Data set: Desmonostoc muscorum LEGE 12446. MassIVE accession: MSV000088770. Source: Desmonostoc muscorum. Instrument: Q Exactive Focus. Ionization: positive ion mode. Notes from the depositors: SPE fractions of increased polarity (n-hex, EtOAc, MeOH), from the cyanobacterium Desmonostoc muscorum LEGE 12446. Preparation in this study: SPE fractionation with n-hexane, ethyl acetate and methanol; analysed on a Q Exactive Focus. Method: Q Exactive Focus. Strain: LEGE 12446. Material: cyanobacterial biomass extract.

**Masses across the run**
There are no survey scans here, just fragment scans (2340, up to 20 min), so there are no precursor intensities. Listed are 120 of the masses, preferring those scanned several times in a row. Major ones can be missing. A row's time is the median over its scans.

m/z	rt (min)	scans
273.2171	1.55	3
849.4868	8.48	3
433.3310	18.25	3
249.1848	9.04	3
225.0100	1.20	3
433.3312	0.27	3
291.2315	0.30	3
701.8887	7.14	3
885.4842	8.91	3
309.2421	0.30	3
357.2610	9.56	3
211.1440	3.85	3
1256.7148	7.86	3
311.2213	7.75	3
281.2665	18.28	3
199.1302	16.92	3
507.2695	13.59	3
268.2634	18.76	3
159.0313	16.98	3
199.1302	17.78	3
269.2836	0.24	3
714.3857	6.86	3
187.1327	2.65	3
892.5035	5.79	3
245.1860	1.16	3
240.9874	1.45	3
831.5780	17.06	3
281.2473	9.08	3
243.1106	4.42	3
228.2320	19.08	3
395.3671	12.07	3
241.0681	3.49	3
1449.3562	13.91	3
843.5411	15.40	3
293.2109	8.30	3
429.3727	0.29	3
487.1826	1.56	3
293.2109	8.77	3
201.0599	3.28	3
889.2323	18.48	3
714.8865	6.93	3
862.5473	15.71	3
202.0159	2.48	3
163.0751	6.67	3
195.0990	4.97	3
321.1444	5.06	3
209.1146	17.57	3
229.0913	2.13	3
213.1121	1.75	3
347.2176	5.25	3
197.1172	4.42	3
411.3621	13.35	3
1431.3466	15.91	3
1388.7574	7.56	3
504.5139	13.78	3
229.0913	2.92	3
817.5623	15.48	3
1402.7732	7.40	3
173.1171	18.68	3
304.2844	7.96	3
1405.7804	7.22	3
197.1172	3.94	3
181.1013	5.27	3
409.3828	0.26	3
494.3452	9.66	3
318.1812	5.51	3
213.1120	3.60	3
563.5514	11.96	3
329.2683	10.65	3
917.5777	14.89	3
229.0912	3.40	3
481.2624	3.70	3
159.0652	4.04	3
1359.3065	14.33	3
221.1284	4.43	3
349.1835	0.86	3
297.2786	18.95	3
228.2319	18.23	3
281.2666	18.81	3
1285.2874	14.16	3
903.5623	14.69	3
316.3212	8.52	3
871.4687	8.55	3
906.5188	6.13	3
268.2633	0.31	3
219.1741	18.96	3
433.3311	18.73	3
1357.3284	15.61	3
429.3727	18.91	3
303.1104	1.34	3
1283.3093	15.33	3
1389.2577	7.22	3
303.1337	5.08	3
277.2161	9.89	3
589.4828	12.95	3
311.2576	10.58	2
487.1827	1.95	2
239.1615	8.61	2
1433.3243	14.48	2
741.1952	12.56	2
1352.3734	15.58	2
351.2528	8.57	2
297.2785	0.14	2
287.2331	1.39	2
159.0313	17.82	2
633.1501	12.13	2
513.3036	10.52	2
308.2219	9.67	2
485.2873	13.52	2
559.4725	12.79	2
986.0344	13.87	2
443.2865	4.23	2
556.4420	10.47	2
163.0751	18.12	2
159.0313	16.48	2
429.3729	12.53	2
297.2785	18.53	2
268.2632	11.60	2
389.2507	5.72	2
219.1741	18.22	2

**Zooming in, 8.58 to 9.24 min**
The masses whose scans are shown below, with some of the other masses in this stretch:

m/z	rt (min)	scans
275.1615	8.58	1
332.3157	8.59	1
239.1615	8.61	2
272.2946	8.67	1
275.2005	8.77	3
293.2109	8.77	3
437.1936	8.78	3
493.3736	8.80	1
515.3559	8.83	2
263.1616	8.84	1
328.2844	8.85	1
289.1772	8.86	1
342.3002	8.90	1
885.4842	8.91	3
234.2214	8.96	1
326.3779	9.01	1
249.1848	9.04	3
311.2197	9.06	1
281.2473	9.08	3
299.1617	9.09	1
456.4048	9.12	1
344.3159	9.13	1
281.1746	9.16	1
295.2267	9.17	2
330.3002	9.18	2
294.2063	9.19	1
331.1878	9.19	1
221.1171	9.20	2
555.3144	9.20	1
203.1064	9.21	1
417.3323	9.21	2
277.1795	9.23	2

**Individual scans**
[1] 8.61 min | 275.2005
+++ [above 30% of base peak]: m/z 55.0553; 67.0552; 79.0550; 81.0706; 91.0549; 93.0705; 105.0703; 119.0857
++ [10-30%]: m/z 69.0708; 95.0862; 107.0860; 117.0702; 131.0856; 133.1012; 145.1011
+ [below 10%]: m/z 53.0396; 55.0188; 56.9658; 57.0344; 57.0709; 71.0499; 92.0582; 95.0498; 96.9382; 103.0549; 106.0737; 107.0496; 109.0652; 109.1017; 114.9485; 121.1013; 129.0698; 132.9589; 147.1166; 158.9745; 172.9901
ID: Composition C18H27O2+; not identified further. Likely class: Fatty Acyls.

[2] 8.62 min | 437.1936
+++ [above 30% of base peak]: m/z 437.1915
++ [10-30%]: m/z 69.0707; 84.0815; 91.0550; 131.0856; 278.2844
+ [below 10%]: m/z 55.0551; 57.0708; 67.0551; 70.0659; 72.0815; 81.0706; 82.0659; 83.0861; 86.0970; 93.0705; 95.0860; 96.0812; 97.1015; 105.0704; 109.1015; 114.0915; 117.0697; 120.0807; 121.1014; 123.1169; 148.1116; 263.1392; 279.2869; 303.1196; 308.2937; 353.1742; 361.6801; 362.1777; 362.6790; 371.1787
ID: Low-mass fragments fit 91.0550 C7H7+, 84.0815 C5H10N+, 81.0706 C6H9+, 72.0815 C4H10N+, 69.0707 C5H9+. Commonly read as 91.0550 (benzyl or tropylium), 84.0815 (lysine or pipecolate immonium), though other structures fit.

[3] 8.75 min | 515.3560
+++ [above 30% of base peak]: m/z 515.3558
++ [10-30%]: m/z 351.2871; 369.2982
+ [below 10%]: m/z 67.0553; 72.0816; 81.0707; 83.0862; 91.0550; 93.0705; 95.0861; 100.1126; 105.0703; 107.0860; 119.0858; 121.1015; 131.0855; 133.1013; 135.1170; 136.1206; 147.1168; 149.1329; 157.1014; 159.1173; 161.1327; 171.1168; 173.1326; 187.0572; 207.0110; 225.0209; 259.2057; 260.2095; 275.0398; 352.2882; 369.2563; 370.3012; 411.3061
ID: Low-mass fragments fit 159.1173 C12H15+, 119.0858 C9H11+, 100.1126 C6H14N+, 93.0705 C7H9+, 81.0707 C6H9+.

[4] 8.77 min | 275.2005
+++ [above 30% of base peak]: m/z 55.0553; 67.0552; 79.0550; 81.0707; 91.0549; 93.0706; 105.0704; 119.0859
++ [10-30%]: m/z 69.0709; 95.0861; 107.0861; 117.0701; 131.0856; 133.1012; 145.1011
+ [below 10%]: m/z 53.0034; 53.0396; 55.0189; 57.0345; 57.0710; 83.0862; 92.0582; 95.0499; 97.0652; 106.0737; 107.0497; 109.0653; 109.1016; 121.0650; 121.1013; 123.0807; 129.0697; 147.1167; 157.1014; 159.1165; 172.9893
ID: Composition C18H27O2+; not identified further. Likely class: Fatty Acyls.

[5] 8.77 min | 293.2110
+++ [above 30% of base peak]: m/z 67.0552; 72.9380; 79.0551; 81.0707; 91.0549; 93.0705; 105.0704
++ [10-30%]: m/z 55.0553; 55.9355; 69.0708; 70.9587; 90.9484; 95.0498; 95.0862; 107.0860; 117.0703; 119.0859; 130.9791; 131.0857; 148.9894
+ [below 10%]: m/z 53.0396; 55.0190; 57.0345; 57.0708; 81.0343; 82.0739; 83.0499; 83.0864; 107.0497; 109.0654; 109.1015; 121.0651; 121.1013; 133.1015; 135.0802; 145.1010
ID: Assigned ions: 91.0549 C7H7+, 81.0707 C6H9+, 79.0551 C6H7+, 67.0552 C5H7+. Composition C18H29O3+; not identified further.

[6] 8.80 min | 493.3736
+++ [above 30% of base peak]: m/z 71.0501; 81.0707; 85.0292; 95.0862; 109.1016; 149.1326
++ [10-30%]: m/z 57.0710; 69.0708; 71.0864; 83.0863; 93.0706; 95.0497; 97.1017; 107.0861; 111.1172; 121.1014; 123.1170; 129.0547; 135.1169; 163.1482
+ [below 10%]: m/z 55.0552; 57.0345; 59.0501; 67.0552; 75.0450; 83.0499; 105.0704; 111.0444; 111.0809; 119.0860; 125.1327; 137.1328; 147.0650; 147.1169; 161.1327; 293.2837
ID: Tentative formulas, best first: C26H53O8+, score 0.63. Top candidate: [M+H]+ of C26H52O8. Under C26H53O8+: fragments: 149.1326 C11H17+, 109.1016 C8H13+, 95.0862 C7H11+, 85.0292 C4H5O2+, 81.0707 C6H9+, 71.0501 C4H7O+.

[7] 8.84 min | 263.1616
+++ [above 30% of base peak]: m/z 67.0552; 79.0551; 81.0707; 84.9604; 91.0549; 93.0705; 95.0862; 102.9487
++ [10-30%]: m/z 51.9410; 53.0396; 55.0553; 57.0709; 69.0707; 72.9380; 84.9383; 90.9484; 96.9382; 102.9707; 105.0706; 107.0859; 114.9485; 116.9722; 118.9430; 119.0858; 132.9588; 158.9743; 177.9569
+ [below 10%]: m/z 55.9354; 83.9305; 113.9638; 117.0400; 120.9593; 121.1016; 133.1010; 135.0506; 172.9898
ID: Best ion formula, uncertain: C14H24NaO3+. This spectrum alone may not be enough to confirm it.

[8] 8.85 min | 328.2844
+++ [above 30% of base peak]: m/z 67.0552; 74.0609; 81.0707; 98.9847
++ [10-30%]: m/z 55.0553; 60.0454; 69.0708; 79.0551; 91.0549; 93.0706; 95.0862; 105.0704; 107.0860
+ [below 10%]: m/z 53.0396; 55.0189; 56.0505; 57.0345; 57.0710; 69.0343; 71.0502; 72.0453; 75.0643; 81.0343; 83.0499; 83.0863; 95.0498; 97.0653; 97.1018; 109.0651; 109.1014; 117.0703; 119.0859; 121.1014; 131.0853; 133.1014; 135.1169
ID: Peaks explained: 95.0862 C7H11+, 81.0707 C6H9+, 74.0609 C3H8NO+, 69.0708 C5H9+, 67.0552 C5H7+, 60.0454 C2H6NO+. Composition C19H38NO3+; not identified further.

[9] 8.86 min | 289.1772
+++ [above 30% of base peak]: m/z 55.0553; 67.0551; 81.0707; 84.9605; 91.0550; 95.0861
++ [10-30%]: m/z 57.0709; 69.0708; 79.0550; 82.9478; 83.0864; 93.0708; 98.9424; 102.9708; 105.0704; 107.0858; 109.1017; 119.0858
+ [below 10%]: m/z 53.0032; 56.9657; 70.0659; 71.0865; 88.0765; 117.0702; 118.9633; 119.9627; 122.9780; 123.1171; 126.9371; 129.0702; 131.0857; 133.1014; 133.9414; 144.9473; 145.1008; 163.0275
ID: Best ion formula, uncertain: C16H26NaO3+.

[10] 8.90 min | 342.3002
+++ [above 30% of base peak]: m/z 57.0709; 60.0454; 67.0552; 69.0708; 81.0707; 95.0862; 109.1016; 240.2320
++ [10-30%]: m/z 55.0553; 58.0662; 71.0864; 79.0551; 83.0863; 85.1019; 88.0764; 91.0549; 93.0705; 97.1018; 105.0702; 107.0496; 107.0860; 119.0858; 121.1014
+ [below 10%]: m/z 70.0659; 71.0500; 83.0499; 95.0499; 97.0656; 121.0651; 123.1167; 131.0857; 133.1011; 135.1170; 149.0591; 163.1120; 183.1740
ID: Best ion formula, uncertain: C20H40NO3+.

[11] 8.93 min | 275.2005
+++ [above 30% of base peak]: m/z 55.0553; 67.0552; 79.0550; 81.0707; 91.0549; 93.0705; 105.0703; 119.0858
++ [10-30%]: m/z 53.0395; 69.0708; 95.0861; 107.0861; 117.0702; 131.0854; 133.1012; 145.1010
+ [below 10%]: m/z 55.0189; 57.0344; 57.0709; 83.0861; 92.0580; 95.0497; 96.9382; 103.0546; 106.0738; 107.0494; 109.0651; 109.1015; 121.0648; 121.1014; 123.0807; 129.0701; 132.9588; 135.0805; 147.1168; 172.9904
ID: Composition C18H27O2+; not identified further. Likely class: Fatty Acyls.

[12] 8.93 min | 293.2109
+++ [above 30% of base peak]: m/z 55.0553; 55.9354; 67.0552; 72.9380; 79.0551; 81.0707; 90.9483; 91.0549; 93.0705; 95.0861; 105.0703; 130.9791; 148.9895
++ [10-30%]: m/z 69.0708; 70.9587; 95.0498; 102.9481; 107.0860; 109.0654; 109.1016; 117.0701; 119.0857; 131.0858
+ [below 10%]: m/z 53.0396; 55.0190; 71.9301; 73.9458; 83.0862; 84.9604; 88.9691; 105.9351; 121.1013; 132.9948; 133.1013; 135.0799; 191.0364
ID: Composition C18H29O3+; not identified further.

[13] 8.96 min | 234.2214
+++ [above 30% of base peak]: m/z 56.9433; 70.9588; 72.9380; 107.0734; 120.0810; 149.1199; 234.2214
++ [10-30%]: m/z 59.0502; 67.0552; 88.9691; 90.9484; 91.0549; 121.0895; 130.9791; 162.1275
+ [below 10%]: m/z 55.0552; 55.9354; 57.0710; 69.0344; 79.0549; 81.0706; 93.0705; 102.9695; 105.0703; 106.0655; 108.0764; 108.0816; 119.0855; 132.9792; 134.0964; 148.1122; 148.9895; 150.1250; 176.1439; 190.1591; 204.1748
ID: Assigned product ions: 120.0810 C8H10N+, 91.0549 C7H7+, 67.0552 C5H7+, 57.0710 C4H9+. Likely formula C16H27N ([M+H]+, ion C16H28N+).

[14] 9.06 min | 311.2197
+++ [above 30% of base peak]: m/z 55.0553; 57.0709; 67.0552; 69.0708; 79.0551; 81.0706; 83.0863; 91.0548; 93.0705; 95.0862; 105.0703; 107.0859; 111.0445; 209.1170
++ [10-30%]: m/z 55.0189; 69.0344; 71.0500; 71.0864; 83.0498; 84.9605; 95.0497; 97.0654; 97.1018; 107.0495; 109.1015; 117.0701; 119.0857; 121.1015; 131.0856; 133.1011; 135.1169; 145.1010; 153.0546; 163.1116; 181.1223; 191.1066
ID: Low-mass fragments fit 95.0862 C7H11+, 93.0705 C7H9+, 81.0706 C6H9+, 79.0551 C6H7+, 69.0708 C5H9+.

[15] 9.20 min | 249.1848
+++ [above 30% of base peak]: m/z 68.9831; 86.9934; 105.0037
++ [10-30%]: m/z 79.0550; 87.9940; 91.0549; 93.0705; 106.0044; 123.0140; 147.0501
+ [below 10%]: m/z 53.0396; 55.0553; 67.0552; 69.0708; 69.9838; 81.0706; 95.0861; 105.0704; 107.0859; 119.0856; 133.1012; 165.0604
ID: Composition C16H25O2+; not identified further. Much of the strong signal is not assigned to this ion.

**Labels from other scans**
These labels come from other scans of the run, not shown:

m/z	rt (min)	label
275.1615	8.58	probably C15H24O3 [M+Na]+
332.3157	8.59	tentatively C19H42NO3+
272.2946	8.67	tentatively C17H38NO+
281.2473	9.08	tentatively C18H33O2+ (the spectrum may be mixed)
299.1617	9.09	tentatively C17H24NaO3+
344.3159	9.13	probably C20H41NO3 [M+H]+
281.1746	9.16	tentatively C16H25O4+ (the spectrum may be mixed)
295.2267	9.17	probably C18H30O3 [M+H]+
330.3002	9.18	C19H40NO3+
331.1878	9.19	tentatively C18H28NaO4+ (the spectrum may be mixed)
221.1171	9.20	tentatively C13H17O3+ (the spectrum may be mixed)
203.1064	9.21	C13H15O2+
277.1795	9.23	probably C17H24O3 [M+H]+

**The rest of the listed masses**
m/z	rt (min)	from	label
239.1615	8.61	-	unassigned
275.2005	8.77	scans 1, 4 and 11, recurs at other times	C18H27O2+ (perhaps background, or a peak's tail)
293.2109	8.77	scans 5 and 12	C18H29O3+
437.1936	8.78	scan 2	unassigned
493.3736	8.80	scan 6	unassigned
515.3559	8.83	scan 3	unassigned
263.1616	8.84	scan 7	tentatively C14H24NaO3+
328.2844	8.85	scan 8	C19H38NO3+
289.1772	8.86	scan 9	tentatively C16H26NaO3+
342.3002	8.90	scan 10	tentatively C20H40NO3+
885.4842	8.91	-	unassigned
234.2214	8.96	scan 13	probably C16H27N [M+H]+
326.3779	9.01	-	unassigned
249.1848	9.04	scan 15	probably C16H25O2+ (the spectrum may be mixed)
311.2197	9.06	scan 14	unassigned
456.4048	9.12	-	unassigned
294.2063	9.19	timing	probably [M+NH4]+ of the molecule that gives 277.1795 (C17H24O3)
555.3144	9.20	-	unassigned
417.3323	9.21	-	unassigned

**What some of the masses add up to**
- At 9.23 min, 2 masses probably come from one molecule, C17H24O3: 277.1795 [M+H]+ and 294.2063 [M+NH4]+.